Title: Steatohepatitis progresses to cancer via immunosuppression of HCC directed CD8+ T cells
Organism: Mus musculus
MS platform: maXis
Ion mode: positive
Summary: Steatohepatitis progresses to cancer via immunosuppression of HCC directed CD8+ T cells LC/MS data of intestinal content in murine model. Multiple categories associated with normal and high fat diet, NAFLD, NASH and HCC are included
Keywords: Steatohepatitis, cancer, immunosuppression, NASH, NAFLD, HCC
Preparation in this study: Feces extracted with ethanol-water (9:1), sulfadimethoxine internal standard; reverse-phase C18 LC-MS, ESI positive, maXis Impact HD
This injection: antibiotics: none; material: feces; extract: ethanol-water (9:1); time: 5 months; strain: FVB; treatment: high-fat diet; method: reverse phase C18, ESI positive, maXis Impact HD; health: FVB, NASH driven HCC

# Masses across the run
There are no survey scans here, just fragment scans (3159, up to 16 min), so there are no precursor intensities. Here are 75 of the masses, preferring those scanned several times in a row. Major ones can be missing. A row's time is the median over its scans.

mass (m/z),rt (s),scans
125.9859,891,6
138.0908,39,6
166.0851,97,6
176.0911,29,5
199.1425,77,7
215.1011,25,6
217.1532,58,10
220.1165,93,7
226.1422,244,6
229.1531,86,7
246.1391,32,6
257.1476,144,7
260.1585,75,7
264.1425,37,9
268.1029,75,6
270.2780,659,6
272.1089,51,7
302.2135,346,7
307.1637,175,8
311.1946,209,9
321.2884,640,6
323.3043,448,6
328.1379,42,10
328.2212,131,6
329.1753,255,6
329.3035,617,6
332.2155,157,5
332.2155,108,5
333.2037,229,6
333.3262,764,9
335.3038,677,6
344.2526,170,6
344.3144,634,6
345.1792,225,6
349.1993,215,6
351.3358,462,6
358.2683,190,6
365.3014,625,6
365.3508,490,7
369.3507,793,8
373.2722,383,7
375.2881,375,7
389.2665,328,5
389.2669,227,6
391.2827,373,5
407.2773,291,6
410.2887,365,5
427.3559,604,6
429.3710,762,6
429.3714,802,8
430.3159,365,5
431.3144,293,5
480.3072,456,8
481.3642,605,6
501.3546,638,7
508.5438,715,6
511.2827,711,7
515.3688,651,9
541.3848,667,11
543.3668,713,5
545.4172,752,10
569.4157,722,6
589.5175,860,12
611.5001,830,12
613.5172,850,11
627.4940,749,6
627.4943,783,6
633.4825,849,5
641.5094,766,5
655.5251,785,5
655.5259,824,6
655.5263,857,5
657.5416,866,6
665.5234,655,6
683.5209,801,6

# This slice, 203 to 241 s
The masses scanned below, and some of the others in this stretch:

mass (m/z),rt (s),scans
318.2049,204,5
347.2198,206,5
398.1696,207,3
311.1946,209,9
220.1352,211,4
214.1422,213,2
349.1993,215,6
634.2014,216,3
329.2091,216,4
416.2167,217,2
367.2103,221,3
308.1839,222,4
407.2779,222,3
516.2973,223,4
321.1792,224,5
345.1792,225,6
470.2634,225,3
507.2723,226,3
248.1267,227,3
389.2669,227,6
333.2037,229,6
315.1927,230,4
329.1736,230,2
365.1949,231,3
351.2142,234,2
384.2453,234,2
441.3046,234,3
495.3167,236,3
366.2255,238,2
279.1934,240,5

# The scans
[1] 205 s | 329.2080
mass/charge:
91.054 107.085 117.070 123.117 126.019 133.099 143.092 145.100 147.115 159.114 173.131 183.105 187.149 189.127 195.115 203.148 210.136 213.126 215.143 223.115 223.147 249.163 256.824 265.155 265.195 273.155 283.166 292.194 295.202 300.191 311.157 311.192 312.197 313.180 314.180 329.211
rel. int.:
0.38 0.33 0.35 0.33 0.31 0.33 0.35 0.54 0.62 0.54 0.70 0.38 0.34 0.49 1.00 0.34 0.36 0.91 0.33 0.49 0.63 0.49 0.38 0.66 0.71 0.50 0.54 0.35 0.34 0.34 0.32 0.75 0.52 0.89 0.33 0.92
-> Best ion formula, uncertain: C21H29O3+.

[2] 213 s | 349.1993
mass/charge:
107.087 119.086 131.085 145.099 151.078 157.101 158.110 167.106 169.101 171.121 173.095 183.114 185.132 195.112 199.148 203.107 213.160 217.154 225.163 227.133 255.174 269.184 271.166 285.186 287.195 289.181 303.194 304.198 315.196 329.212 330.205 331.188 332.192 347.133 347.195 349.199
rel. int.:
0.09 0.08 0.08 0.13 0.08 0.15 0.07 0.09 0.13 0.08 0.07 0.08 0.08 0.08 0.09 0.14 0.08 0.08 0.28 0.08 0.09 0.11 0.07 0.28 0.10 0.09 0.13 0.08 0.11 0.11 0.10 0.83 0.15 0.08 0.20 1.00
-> Likely formula C20H28O5 ([M+H]+, ion C20H29O5+).
Peaks: 331.188 = C20H27O4+ (H2O lost); 303.194 = C19H27O3+ (CH2O2 lost); 285.186 = C19H25O2+ (CH2O2 + H2O lost); 271.166 = C18H23O2+ (C2H6O3 lost); 255.174 = C18H23O+ (C2H6O4 lost); 225.163 = C17H21+; 203.107 = C13H15O2+; 199.148 = C15H19+; 185.132 = C14H17+; 173.095 = C12H13O+; 169.101 = C13H13+; 167.106 = C10H15O2+; 157.101 = C12H13+; 131.085 = C10H11+; 119.086 = C9H11+

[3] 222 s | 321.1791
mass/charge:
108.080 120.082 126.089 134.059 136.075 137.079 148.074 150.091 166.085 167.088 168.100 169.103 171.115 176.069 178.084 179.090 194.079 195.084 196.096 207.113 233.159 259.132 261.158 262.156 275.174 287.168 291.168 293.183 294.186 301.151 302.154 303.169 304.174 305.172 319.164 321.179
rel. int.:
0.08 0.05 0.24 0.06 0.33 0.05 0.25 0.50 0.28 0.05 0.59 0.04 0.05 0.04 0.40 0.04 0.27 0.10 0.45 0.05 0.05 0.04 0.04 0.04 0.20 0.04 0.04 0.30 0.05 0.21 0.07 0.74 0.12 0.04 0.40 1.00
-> Likely formula C17H24N2O4 ([M+H]+, ion C17H25N2O4+).
Peaks: 321.179 = C17H25N2O4+ (precursor); 303.169 = C17H23N2O3+ (H2O lost); 293.183 = C16H25N2O3+ (CO lost); 291.168 = C16H23N2O3+ (CH2O lost); 275.174 = C16H23N2O2+ (CH2O2 lost); 261.158 = C15H21N2O2+ (C2H4O2 lost); 259.132 = C16H19O3+ (CH6N2O lost); 207.113 = C11H15N2O2+; 196.096 = C10H14NO3+; 194.079 = C10H12NO3+; 178.084 = C10H12NO2+; 176.069 = C10H10NO2+; 171.115 = C13H15+; 168.100 = C9H14NO2+; 166.085 = C9H12NO2+; 150.091 = C9H12NO+; 148.074 = C9H10NO+; 136.075 = C8H10NO+; 134.059 = C8H8NO+; 126.089 = C7H12NO+; 108.080 = C7H10N+

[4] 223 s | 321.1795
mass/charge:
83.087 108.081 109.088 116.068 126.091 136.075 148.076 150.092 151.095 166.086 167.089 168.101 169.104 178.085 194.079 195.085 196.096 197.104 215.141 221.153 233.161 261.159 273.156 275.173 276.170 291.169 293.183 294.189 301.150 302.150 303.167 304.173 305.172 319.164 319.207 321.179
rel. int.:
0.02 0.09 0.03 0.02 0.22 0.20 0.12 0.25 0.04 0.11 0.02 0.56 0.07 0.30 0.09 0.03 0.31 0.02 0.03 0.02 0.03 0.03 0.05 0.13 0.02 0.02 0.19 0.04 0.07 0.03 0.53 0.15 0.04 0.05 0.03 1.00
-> Likely formula C17H24N2O4 ([M+H]+, ion C17H25N2O4+).
Peaks: 321.179 = C17H25N2O4+ (precursor); 303.167 = C17H23N2O3+ (H2O lost); 293.183 = C16H25N2O3+ (CO lost); 275.173 = C16H23N2O2+ (CH2O2 lost); 261.159 = C15H21N2O2+ (C2H4O2 lost); 215.141 = C15H19O+; 196.096 = C10H14NO3+; 194.079 = C10H12NO3+; 178.085 = C10H12NO2+; 168.101 = C9H14NO2+; 166.086 = C9H12NO2+; 148.076 = C9H10NO+; 136.075 = C8H10NO+; 126.091 = C7H12NO+; 108.081 = C7H10N+

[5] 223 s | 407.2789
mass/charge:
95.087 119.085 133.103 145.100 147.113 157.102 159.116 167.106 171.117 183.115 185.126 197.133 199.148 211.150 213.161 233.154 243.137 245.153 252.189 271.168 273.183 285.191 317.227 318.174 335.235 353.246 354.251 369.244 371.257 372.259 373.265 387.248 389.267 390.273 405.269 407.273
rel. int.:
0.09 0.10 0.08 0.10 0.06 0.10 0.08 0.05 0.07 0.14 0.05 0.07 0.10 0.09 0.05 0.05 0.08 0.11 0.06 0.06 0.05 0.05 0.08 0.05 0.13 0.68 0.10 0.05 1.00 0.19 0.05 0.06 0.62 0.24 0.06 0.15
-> Ion formula C24H39O5+; adduct and structure open. Class: Steroids and steroid derivatives.
Peaks: 389.267 = C24H37O4+ (H2O lost); 371.257 = C24H35O3+ (2 H2O lost); 353.246 = C24H33O2+ (3 H2O lost); 335.235 = C24H31O+; 317.227 = C24H29+; 273.183 = C18H25O2+; 245.153 = C16H21O2+; 233.154 = C15H21O2+; 213.161 = C16H21+; 199.148 = C15H19+; 197.133 = C15H17+; 183.115 = C14H15+; 171.117 = C13H15+; 167.106 = C10H15O2+; 159.116 = C12H15+; 145.100 = C11H13+; 119.085 = C9H11+

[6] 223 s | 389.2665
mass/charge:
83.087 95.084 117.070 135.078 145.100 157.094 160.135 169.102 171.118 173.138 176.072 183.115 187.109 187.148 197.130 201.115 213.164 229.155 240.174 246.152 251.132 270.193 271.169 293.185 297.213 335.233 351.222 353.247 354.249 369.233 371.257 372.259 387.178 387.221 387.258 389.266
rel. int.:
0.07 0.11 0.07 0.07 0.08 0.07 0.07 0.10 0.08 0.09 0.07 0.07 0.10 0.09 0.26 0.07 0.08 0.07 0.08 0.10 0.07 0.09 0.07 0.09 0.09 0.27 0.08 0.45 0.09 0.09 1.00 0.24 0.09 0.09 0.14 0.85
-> Ion formula C24H37O4+; adduct and structure open. Class: Steroids and steroid derivatives.
Candidates for C24H36O4 [M+H]+, with the chance of each: 3,12-Diketocholanic acid, CC(CCC(=O)O)C1CCC2C3CCC4CC(=O)CCC4(C)C3CC(=O)C12C 20%; 3beta-Hydroxy-11-oxo-5beta-chol-8-en-24-oic Acid, CC(CCC(=O)O)C1CCC2C3=C(C(=O)CC21C)C1(C)CCC(O)CC1CC3 3%; none of these 77%
Peaks: 389.266 = C24H37O4+ (precursor); 371.257 = C24H35O3+ (H2O lost); 353.247 = C24H33O2+ (2 H2O lost); 335.233 = C24H31O+ (3 H2O lost); 271.169 = C18H23O2+; 213.164 = C16H21+; 187.148 = C14H19+; 183.115 = C14H15+; 169.102 = C13H13+; 145.100 = C11H13+; 117.070 = C9H9+; 95.084 = C7H11+; 83.087 = C6H11+

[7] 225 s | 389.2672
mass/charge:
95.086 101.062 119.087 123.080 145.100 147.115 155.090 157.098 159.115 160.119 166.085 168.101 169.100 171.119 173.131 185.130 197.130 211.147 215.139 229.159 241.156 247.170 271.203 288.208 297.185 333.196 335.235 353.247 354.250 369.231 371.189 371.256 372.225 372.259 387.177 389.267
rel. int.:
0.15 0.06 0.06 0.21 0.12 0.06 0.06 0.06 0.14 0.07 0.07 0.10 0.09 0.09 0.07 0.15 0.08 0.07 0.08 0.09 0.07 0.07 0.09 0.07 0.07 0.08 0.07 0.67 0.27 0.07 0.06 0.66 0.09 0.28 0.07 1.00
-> Ion formula C24H37O4+; adduct and structure open. Class: Steroids and steroid derivatives.
Candidates, with the chance of each: 3-Dehydrocholic acid, CC(CCC(=O)O)C1CCC2C3C(O)CC4CC(=O)CCC4(C)C3CC(O)C12C as [M+H-H2O]+ 12%; 3,12-Diketocholanic acid, CC(CCC(=O)O)C1CCC2C3CCC4CC(=O)CCC4(C)C3CC(=O)C12C as [M+H]+ 5%; 3,11-Dioxo-5beta-cholan-24-oic Acid, CC(CCC(=O)O)C1CCC2C3CCC4CC(=O)CCC4(C)C3C(=O)CC12C as [M+H]+ 3%; CC(CCC(=O)O)C1CCC2C3CCC4CC(O)CC(=O)C4(C)C3CC(O)C12C as [M+H-H2O]+ 3%; none of these 77%
Peaks: 389.267 = C24H37O4+ (precursor); 371.256 = C24H35O3+ (H2O lost); 353.247 = C24H33O2+ (2 H2O lost); 335.235 = C24H31O+ (3 H2O lost); 271.203 = C19H27O+; 247.170 = C16H23O2+; 241.156 = C17H21O+; 229.159 = C16H21O+; 211.147 = C16H19+; 197.130 = C15H17+; 185.130 = C14H17+; 173.131 = C13H17+; 169.100 = C13H13+; 159.115 = C12H15+; 147.115 = C11H15+; 145.100 = C11H13+; 123.080 = C8H11O+; 95.086 = C7H11+

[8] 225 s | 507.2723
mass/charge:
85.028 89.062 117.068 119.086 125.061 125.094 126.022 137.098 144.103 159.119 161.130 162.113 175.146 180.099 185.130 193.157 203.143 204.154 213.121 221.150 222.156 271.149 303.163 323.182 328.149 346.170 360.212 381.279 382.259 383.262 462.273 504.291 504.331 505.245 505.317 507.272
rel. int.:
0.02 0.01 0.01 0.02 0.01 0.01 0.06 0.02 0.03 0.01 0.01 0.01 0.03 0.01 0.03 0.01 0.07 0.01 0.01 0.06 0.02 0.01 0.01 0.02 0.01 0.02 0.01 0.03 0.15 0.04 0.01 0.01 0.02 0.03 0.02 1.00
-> Best ion formula, uncertain: C23H43N2O8S+.
Peaks: 507.272 = C23H43N2O8S+ (precursor); 346.170 = C16H28NO5S+; 303.163 = C15H27O4S+; 221.150 = C9H21N2O4+; 213.121 = C10H17N2O3+; 203.143 = C14H19O+; 193.157 = C13H21O+; 185.130 = C14H17+; 175.146 = C13H19+; 162.113 = C7H16NO3+; 159.119 = C9H19S+; 126.022 = C2H8NO3S+; 125.094 = C8H13O+; 119.086 = C9H11+; 117.068 = C9H9+; 85.028 = C4H5O2+

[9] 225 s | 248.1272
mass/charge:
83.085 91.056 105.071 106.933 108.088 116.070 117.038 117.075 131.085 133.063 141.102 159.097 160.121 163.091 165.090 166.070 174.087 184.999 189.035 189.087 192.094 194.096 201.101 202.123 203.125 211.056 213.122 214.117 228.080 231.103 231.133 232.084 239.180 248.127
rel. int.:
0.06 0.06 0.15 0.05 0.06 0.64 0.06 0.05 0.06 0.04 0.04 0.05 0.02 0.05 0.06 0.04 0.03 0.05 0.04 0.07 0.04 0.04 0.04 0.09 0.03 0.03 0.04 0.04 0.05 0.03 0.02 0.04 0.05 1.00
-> Likely formula C14H17NO3 ([M+H]+, ion C14H18NO3+). Class: Carboxylic acids and derivatives.
Candidates for C14H17NO3 [M+H]+, with the chance of each: 1-(3-phenylpropanoyl)pyrrolidine-2-carboxylic acid, O=C(O)C1CCCN1C(=O)CCc1ccccc1 21%; none of these 79%
Peaks: 248.127 = C14H18NO3+ (precursor); 202.123 = C13H16NO+ (CH2O2 lost); 194.096 = C14H12N+ (3 H2O lost); 165.090 = C10H13O2+ (C4H5NO lost); 131.085 = C10H11+; 116.070 = C5H10NO2+; 83.085 = C6H11+

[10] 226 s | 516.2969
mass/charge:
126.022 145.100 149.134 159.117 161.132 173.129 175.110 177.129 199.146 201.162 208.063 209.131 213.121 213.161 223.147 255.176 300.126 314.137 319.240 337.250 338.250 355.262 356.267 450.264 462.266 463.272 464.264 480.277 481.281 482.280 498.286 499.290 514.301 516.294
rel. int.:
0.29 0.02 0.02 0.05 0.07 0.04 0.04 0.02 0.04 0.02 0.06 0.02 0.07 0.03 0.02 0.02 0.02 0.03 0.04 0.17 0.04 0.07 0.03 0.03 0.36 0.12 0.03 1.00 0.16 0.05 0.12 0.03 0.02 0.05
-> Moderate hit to taurohyocholic acid, CC(CCC(=O)NCCS(=O)(=O)O)C1CCC2C3C(O)C(O)C4CC(O)CCC4(C)C3CCC12C; C26H45NO7S as [M+H]+. The formula is firmer than the structure. (Steroids and steroid derivatives).
Peaks: 516.294 = C26H46NO7S+ (precursor); 498.286 = C26H44NO6S+ (H2O lost); 480.277 = C26H42NO5S+ (2 H2O lost); 464.264 = C22H42NO7S+ (C4H4 lost); 462.266 = C26H40NO4S+ (3 H2O lost); 450.264 = C25H40NO4S+; 337.250 = C24H33O+; 319.240 = C24H31+; 126.022 = C2H8NO3S+

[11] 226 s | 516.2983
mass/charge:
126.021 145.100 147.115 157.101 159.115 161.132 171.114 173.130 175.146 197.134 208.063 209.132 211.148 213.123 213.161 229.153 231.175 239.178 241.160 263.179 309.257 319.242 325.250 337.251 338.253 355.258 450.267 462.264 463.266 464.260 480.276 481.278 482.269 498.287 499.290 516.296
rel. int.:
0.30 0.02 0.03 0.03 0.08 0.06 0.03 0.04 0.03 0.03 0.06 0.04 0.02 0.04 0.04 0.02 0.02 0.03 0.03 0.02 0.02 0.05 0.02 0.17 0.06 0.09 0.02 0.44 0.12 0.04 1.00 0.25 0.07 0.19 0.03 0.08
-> [M+H]+ of C26H45NO7S. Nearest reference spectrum taurohyocholic acid, CC(CCC(=O)NCCS(=O)(=O)O)C1CCC2C3C(O)C(O)C4CC(O)CCC4(C)C3CCC12C; the fit is partial, so an isomer is as likely. Could also be Taurocholic acid (CC(CCC(=O)NCCS(=O)(=O)O)C1CCC2C3C(O)CC4CC(O)CCC4(C)C3CC(O)C12C). Belongs to Steroids and steroid derivatives.
Peaks: 516.296 = C26H46NO7S+ (precursor); 498.287 = C26H44NO6S+ (H2O lost); 480.276 = C26H42NO5S+ (2 H2O lost); 462.264 = C26H40NO4S+ (3 H2O lost); 450.267 = C25H40NO4S+; 337.251 = C24H33O+; 126.021 = C2H8NO3S+

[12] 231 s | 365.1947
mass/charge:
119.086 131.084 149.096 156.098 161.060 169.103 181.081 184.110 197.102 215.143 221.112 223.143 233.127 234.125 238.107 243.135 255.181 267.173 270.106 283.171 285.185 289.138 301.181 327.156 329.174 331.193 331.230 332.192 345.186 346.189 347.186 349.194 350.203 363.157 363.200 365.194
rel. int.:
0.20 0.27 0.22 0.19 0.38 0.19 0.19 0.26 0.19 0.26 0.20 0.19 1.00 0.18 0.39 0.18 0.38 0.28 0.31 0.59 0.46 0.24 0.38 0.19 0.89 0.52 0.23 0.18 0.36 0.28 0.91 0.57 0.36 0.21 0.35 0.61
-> Likely formula C20H28O6 ([M+H]+, ion C20H29O6+).

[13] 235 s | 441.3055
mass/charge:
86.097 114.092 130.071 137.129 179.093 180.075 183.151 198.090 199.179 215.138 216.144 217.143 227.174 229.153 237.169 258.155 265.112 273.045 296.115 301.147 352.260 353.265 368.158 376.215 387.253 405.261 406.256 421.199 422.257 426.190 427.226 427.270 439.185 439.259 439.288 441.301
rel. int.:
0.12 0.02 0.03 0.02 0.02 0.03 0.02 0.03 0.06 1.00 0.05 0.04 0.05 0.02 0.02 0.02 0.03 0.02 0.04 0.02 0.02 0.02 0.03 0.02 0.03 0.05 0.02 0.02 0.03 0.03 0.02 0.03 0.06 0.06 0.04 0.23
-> Likely formula C22H40N4O5 ([M+H]+, ion C22H41N4O5+). Class: Polypeptides.
Candidates for C22H40N4O5 [M+H]+, with the chance of each: CC(C)CC(N)C(=O)NC(CC(C)C)C(=O)N1CCCC1C(=O)NC(C(=O)O)C(C)C (in silico) 5%; CCC(C)C(NC(=O)C(N)CC(C)C)C(=O)N1CCCC1C(=O)NC(C(=O)O)C(C)C (in silico) 3%; CCC(C)C(N)C(=O)NC(CC(C)C)C(=O)N1CCCC1C(=O)NC(C(=O)O)C(C)C (in silico) 3%; none of these 89%
Peaks: 441.301 = C22H41N4O5+ (precursor); 227.174 = C12H23N2O2+; 215.138 = C10H19N2O3+; 199.179 = C11H23N2O+; 86.097 = C5H12N+

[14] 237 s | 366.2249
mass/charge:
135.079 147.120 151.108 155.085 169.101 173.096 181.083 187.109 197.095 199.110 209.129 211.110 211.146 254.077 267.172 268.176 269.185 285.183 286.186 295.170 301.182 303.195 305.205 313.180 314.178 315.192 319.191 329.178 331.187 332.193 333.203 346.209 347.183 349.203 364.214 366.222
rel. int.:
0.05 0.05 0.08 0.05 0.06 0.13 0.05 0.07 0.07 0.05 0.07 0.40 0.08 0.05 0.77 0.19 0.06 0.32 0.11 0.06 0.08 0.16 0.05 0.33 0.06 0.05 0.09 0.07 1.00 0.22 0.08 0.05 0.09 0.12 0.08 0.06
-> Likely formula C20H28O5 ([M+NH4]+, ion C20H32NO5+). Class: Prenol lipids.
Peaks: 366.222 = C20H32NO5+ (precursor); 331.187 = C20H27O4+ (H2O + NH3 lost); 319.191 = C19H27O4+ (CH5NO lost); 313.180 = C20H25O3+ (2 H2O + NH3 lost); 303.195 = C19H27O3+ (CH5NO2 lost); 295.170 = C20H23O2+; 285.183 = C19H25O2+; 267.172 = C19H23O+; 199.110 = C14H15O+; 197.095 = C14H13O+; 173.096 = C12H13O+; 169.101 = C13H13+; 155.085 = C12H11+; 135.079 = C9H11O+

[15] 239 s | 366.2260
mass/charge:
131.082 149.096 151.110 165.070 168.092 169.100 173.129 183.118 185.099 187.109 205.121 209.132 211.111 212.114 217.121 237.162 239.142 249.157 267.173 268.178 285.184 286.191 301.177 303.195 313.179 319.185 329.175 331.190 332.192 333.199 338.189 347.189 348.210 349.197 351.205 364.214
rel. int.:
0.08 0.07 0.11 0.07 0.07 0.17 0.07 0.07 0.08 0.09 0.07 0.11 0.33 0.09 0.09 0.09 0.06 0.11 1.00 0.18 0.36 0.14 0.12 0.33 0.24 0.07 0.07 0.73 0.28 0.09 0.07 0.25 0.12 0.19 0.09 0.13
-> Ion formula C20H32NO5+; adduct and structure open.
Peaks: 349.197 = C20H29O5+ (NH3 lost); 331.190 = C20H27O4+ (H2O + NH3 lost); 313.179 = C20H25O3+ (2 H2O + NH3 lost); 303.195 = C19H27O3+ (CH5NO2 lost); 301.177 = C19H25O3+; 285.184 = C19H25O2+; 267.173 = C19H23O+; 239.142 = C17H19O+; 237.162 = C18H21+; 217.121 = C14H17O2+; 205.121 = C13H17O2+; 183.118 = C14H15+; 169.100 = C13H13+; 165.070 = C13H9+; 151.110 = C10H15O+; 149.096 = C10H13O+

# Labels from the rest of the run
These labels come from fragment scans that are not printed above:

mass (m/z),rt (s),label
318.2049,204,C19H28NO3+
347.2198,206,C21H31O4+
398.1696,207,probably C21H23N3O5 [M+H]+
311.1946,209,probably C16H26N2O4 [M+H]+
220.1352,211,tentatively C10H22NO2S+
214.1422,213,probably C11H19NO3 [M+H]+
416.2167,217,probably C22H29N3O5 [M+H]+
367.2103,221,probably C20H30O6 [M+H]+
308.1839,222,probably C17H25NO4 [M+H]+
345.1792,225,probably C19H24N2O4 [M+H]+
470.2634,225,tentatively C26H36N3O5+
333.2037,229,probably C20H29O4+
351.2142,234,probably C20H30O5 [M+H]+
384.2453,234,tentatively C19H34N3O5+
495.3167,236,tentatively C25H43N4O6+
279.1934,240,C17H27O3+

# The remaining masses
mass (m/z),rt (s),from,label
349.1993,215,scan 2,probably C20H28O5 [M+H]+
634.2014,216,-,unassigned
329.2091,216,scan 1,tentatively C21H29O3+
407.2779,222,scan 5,C24H39O5+
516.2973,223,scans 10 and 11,"tentatively taurohyocholic acid or an isomer, C26H45NO7S [M+H]+"
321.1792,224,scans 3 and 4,probably C17H24N2O4 [M+H]+
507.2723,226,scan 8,tentatively C23H43N2O8S+
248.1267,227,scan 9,probably C14H17NO3 [M+H]+
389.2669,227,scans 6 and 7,C24H37O4+
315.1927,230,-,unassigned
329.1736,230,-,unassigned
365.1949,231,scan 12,probably C20H28O6 [M+H]+
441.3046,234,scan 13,probably C22H40N4O5 [M+H]+
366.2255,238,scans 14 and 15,probably C20H28O5 [M+NH4]+